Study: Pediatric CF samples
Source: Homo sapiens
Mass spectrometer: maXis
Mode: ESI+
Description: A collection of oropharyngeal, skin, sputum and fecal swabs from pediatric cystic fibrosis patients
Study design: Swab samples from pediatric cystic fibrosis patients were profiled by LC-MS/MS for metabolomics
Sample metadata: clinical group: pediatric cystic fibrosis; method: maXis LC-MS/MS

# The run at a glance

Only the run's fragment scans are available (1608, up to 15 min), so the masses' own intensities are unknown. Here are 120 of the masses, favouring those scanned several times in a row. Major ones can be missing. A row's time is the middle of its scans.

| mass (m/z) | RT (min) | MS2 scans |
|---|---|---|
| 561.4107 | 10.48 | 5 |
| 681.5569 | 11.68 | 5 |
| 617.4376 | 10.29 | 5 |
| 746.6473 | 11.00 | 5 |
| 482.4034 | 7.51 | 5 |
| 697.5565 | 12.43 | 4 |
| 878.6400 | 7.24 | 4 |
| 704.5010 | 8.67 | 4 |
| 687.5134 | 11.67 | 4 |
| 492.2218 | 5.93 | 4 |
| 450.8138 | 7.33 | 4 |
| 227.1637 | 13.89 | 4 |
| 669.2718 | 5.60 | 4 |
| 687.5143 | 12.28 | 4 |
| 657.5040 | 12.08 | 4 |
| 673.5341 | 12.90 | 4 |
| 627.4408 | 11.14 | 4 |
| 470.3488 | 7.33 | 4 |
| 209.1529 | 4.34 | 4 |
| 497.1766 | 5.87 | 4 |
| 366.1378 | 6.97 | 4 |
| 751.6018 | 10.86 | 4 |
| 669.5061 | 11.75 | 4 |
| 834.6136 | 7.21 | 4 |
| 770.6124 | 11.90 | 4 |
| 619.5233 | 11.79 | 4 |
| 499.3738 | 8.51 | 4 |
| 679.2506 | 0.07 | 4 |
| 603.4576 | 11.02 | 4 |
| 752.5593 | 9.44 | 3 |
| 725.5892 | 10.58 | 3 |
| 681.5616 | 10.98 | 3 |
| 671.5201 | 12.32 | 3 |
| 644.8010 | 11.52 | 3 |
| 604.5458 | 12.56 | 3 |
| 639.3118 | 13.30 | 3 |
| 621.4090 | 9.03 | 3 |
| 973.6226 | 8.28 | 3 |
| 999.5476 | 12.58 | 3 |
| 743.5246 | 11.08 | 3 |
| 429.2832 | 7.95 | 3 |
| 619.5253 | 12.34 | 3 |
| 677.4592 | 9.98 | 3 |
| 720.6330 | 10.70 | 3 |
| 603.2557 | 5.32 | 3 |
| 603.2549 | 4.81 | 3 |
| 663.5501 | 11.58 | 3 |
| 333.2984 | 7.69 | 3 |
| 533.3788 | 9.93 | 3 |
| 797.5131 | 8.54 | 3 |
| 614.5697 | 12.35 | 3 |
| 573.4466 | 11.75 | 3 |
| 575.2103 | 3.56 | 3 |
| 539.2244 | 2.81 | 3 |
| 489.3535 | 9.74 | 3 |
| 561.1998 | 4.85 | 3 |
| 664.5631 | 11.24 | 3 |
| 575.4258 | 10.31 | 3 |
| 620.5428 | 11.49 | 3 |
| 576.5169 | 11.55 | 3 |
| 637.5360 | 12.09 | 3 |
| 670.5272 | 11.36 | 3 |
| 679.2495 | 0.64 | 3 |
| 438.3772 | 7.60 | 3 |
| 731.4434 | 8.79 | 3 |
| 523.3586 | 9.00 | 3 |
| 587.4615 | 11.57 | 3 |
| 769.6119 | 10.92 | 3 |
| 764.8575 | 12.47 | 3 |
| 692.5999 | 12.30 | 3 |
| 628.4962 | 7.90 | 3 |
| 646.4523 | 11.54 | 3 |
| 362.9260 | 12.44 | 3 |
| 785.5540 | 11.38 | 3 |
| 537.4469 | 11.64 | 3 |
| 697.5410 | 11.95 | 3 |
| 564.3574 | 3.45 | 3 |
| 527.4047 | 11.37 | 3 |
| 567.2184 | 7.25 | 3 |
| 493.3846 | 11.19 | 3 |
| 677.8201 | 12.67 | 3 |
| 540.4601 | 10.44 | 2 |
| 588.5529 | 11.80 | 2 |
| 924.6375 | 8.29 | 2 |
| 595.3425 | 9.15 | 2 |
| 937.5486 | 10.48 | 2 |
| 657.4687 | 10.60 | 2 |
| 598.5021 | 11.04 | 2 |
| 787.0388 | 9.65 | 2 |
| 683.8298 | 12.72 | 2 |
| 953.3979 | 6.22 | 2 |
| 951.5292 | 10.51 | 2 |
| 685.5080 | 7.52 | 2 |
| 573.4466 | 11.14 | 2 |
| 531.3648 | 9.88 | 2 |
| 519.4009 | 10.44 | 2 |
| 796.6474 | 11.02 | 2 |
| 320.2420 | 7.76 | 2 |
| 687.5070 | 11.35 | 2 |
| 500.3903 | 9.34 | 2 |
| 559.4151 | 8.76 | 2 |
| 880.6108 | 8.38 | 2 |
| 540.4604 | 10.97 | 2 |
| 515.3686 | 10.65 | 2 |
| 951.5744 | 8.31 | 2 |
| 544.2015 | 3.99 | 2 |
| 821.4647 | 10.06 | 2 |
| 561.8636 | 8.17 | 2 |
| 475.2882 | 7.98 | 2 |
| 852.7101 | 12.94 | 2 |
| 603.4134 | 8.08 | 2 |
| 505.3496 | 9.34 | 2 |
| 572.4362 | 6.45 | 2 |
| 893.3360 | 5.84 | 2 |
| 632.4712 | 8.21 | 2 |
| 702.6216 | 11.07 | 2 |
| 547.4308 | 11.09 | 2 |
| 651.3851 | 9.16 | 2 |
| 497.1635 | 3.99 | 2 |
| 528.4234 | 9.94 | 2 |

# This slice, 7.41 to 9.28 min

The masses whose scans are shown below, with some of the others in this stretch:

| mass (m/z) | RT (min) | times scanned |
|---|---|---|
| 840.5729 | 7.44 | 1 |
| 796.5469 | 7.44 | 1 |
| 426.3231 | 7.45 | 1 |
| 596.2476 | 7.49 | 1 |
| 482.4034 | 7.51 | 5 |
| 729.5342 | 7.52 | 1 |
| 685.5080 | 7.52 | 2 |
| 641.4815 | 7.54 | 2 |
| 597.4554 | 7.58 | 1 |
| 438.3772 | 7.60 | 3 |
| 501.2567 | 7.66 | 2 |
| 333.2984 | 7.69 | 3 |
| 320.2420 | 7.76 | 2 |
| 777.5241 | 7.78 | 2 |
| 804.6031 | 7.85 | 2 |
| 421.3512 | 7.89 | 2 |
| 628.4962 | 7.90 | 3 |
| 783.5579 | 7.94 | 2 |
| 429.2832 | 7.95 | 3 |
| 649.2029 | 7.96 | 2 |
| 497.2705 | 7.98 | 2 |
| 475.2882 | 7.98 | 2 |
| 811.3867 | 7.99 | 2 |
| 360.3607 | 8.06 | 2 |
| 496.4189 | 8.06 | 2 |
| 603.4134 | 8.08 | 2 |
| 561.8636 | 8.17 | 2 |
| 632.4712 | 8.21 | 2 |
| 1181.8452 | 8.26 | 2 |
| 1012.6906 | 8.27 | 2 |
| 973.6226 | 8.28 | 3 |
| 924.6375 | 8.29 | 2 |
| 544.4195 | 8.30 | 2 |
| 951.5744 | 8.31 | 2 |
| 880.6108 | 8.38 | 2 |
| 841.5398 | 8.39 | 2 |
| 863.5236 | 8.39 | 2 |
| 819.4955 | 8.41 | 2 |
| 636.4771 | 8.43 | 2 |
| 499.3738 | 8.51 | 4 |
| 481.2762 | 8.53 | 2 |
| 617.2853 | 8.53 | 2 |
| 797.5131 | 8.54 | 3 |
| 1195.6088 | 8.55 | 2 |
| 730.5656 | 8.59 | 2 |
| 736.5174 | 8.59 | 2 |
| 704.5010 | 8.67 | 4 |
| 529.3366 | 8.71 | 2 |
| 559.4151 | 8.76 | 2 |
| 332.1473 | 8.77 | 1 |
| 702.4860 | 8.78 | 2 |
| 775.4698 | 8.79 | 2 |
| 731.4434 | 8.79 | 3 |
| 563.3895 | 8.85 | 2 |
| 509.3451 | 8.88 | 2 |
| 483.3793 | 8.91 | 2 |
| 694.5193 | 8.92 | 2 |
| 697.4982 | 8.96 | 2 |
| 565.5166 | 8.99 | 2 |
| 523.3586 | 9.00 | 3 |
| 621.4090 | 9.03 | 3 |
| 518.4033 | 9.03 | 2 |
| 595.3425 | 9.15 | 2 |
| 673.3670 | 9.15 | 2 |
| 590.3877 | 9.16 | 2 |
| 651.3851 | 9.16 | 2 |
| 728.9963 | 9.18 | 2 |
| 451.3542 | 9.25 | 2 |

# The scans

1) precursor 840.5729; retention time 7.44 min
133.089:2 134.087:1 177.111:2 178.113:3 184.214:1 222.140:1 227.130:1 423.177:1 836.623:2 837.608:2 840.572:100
Best ion formula, uncertain: C46H83NO10P+. A better scan would help confirm this.

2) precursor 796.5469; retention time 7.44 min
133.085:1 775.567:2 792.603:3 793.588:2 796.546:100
Best ion formula, uncertain: C44H79NO9P+. A better scan would help confirm this.

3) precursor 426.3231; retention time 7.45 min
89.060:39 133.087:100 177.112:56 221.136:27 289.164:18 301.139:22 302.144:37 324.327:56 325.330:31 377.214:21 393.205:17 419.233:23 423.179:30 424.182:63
Small ions: 89.060 C4H9O2+. Possible markers: 89.060 (polyethylene glycol unit).

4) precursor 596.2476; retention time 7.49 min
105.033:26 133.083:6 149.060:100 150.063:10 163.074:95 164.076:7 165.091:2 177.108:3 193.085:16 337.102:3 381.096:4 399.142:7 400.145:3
Likely formula C32H34O10 ([M+NH4]+, ion C32H38NO10+). (p = 0.89).
Peaks:
399.142 = C22H23O7+
193.085 = C11H13O3+
163.074 = C10H11O2+
149.060 = C9H9O2+
105.033 = C7H5O+

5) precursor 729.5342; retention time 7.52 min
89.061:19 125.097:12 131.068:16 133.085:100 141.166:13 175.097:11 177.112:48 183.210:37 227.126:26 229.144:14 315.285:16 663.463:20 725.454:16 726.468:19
Likely formula C37H76O13 ([M+H]+, ion C37H77O13+). (p = 0.75).
Peaks:
663.463 = C35H67O11+
229.144 = C12H21O4+
227.126 = C12H19O4+
183.210 = C13H27+
177.112 = C8H17O4+
175.097 = C8H15O4+
133.085 = C6H13O3+
Candidates for C37H76O13 [M+H]+, with the chance of each:
CCCCCCCCCCCCCOCCOCCOCCOCCOCCOCCOCCOCCOCCOCCOCCOCCO 0.10
CC(C)CCCCCCCCCCOCCOCCOCCOCCOCCOCCOCCOCCOCCOCCOCCOCCO 0.06
something else 0.84

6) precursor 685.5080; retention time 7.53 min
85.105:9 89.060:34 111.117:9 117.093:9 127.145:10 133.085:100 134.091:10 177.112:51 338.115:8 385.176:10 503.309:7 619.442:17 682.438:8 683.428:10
Best ion formula, uncertain: C35H73O12+. (p = 0.63).
Peaks:
619.442 = C33H63O10+
177.112 = C8H17O4+
133.085 = C6H13O3+
111.117 = C8H15+
89.060 = C4H9O2+
Candidates for C35H72O12 [M+H]+, with the chance of each:
CCCCCCCCCCCCCOCCOCCOCCOCCOCCOCCOCCOCCOCCOCCOCCO 0.14
something else 0.86

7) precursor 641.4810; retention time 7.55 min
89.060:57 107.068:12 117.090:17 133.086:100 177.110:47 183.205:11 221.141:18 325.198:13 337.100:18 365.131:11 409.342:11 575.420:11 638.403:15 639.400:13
Likely formula C33H68O11 ([M+H]+, ion C33H69O11+).

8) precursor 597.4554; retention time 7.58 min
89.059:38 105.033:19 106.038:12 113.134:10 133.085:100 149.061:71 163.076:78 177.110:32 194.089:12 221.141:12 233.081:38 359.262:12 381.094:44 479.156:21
Likely formula C31H64O10 ([M+H]+, ion C31H65O10+).

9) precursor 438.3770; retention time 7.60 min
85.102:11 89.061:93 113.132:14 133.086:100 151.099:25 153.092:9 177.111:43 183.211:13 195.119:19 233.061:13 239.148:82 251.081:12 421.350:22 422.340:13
Best ion formula, uncertain: C23H52NO6+. (p = 0.64).
Peaks:
421.350 = C23H49O6+
239.148 = C10H23O6+
151.099 = C9H13NO+•
113.132 = C8H17+

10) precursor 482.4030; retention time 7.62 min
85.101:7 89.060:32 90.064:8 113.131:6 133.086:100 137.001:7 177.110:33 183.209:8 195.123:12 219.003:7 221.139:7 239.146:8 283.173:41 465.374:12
Likely formula C25H52O7 ([M+NH4]+, ion C25H56NO7+). A better scan would help confirm this. (p = 0.92).
Peaks:
283.173 = C12H27O7+
195.123 = C8H19O5+
113.131 = C8H17+
85.101 = C6H13+
Candidates for C25H52O7 [M+NH4]+, with the chance of each:
CCCCCCCCCCCCCOCCOCCOCCOCCOCCOCCO 0.16
CC(C)CCCCCCCCCCOCCOCCOCCOCCOCCOCCO 0.12
something else 0.72

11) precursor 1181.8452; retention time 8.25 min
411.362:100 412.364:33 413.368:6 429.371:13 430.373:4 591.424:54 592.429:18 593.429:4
Composition C70H117O14+; not identified further. (p = 0.92).
Peaks:
429.371 = C29H49O2+
411.362 = C29H47O+

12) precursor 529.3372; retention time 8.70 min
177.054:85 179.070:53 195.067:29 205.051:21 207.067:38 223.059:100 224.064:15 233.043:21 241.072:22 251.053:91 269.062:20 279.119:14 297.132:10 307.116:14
Best ion formula, uncertain: C28H49O9+. Another ion of the same compound would help confirm this.

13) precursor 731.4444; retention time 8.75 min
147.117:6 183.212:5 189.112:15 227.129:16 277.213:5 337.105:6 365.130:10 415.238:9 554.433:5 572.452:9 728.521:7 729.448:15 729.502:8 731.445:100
Small ions: 147.117 C11H15+.

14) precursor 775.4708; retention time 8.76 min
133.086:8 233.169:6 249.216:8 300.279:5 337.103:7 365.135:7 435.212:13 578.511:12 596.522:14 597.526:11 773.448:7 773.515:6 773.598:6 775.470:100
Small ions: 133.086 C6H13O3+. Possible markers: 133.086 (polyethylene glycol unit).

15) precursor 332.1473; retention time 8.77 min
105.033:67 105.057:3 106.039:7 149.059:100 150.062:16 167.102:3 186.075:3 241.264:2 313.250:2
C18H18O5, seen as [M+NH4]+; assigned to Diethylene glycol dibenzoate, O=C(OCCOCCOC(=O)c1ccccc1)c1ccccc1. (p = 0.95).
Peaks:
149.059 = C9H9O2+
105.033 = C7H5O+ benzoyl
Candidates for C18H18O5 [M+NH4]+, with the chance of each:
Diethylene glycol dibenzoate, O=C(OCCOCCOC(=O)c1ccccc1)c1ccccc1 0.95
something else 0.05

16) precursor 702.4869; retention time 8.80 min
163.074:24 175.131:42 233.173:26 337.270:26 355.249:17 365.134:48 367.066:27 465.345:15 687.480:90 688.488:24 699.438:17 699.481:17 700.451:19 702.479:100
No confident match or formula.

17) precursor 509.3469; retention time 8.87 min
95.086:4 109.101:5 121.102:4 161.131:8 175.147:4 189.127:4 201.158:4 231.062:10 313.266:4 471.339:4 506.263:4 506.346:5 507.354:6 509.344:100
Small ions: 161.131 C12H17+, 121.102 C9H13+, 109.101 C8H13+, 95.086 C7H11+.

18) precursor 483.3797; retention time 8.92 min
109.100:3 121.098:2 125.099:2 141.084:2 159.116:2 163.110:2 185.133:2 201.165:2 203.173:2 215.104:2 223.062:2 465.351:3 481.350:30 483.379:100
Best ion formula, uncertain: C30H52NaO3+. A better scan would help confirm this.

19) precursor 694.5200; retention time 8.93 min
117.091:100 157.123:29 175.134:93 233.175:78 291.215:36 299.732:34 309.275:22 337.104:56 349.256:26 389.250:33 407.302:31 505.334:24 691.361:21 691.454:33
Small ions: 157.123 C9H17O2+, 117.091 C6H13O2+.

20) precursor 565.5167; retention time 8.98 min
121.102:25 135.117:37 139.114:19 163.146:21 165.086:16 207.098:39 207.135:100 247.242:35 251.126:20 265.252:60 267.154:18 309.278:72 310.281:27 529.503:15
Composition C36H69O4+; not identified further.

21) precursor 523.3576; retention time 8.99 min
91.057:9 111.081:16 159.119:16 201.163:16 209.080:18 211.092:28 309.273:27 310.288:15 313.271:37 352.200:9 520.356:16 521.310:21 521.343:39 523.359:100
Best ion formula, uncertain: C28H52NaO7+. A better scan would help confirm this.

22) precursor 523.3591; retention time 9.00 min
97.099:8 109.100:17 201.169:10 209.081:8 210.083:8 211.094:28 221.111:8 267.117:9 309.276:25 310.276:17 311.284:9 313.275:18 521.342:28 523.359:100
Best ion formula, uncertain: C28H52NaO7+.

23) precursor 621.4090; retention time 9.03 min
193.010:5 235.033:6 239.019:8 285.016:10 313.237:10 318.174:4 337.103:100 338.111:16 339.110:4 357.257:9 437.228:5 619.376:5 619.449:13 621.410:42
Candidate ion formulas, none certain: C34H57N2O8+, score 0.16.

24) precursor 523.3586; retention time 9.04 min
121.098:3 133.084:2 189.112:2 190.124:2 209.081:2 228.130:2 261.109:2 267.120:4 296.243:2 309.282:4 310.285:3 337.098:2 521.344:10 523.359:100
Best ion formula, uncertain: C28H52NaO7+. A better scan would help confirm this.

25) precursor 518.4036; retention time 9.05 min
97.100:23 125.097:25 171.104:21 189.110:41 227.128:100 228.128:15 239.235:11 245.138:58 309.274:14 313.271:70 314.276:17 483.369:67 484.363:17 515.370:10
Best ion formula, uncertain: C28H56NO7+. A better scan would help confirm this. (p = 0.81).
Peaks:
484.363 = C27H50NO6+
483.369 = C28H51O6+
245.138 = C12H21O5+
227.128 = C12H19O4+
171.104 = C12H13N+•
97.100 = C7H13+

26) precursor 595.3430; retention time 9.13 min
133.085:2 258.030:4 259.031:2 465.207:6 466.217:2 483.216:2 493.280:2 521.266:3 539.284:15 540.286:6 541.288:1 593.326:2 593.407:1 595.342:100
No annotation.

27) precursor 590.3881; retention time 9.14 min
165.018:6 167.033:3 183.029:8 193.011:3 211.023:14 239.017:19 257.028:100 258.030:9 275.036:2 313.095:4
Best ion formula, uncertain: C30H56NO10+. (p = 0.69).
Peaks:
257.028 = C10H9O8+
239.017 = C10H7O7+
211.023 = C9H7O6+
183.029 = C8H7O5+
165.018 = C8H5O4+

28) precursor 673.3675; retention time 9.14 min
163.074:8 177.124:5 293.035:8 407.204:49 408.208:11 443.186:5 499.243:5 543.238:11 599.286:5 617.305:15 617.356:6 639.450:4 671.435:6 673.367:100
Precursor loses C4H8 to 617.305.

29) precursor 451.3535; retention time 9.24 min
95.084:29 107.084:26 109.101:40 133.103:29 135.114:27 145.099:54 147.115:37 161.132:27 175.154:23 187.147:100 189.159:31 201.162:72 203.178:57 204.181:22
Composition C31H47O2+; not identified further. A better scan would help confirm this.

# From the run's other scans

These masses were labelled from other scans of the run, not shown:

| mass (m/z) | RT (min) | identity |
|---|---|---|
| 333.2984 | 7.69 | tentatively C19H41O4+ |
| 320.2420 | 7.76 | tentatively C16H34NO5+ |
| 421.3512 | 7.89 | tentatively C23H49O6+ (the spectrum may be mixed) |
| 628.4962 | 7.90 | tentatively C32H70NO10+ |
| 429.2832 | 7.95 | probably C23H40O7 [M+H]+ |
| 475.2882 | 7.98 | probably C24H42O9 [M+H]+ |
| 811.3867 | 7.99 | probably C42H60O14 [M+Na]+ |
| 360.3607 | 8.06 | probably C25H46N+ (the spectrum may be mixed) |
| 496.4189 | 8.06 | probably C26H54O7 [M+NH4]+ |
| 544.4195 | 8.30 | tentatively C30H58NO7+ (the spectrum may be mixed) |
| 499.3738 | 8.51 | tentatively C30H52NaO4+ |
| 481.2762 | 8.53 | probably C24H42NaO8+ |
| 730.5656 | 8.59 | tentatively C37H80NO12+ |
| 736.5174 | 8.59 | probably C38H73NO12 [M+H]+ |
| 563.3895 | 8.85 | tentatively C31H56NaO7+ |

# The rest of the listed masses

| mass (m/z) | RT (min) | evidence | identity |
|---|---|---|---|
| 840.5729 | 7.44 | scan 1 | tentatively C46H83NO10P+ |
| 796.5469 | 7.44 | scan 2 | tentatively C44H79NO9P+ |
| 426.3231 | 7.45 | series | likely a PEG-type polymer or detergent, one of a series with steps of C2H4O |
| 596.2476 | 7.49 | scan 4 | probably C32H34O10 [M+NH4]+ |
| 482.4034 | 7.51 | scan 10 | probably C25H52O7 [M+NH4]+ |
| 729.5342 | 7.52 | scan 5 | probably C37H76O13 [M+H]+ |
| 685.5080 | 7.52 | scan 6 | tentatively C35H73O12+ |
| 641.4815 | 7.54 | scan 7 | probably C33H68O11 [M+H]+ |
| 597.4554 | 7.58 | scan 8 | probably C31H64O10 [M+H]+ |
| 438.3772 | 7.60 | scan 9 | tentatively C23H52NO6+ |
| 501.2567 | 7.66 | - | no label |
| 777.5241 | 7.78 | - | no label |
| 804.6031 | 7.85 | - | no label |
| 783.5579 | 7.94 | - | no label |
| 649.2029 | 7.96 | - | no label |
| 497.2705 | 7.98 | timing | probably [M+Na]+ of the molecule that gives 475.2882 (C24H42O9) |
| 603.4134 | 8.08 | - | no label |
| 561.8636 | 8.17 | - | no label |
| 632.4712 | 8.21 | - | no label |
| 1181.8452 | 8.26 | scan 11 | C70H117O14+ |
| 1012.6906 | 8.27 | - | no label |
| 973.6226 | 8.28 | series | likely a PEG-type polymer or detergent, one of a series with steps of C2H4O |
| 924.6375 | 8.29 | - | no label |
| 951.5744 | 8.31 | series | likely a PEG-type polymer or detergent, one of a series with steps of C2H4O |
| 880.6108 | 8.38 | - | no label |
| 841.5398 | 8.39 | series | likely a PEG-type polymer or detergent, one of a series with steps of C2H4O |
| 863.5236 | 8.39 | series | likely a PEG-type polymer or detergent, one of a series with steps of C2H4O |
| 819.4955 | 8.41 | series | likely a PEG-type polymer or detergent, one of a series with steps of C2H4O |
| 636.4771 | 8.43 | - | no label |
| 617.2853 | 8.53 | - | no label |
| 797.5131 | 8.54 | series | likely a PEG-type polymer or detergent, one of a series with steps of C2H4O |
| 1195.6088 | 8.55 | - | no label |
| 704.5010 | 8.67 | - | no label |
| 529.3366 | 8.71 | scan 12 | tentatively C28H49O9+ |
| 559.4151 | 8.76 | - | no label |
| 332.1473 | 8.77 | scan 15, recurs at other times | Diethylene glycol dibenzoate, C18H18O5 [M+NH4]+, usually a lab contaminant (perhaps background, or a peak's tail) |
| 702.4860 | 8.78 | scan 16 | no label |
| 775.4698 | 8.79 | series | likely a PEG-type polymer or detergent, one of a series with steps of C2H4O |
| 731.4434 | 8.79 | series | likely a PEG-type polymer or detergent, one of a series with steps of C2H4O |
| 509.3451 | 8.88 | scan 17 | no label |
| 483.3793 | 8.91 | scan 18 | tentatively C30H52NaO3+ |
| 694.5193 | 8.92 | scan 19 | no label |
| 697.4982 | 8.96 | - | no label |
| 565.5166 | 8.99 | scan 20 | probably C36H69O4+ |
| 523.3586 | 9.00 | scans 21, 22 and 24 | tentatively C28H52NaO7+ |
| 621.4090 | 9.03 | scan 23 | no label |
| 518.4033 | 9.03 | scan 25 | tentatively C28H56NO7+ |
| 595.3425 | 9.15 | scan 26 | no label |
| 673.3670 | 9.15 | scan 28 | no label |
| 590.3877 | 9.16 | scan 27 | tentatively C30H56NO10+ |
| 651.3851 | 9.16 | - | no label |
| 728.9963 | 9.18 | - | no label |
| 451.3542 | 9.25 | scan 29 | probably C31H47O2+ |

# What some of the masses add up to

- At 7.98 min, 2 masses probably come from one molecule, C24H42O9: 475.2882 [M+H]+ and 497.2705 [M+Na]+.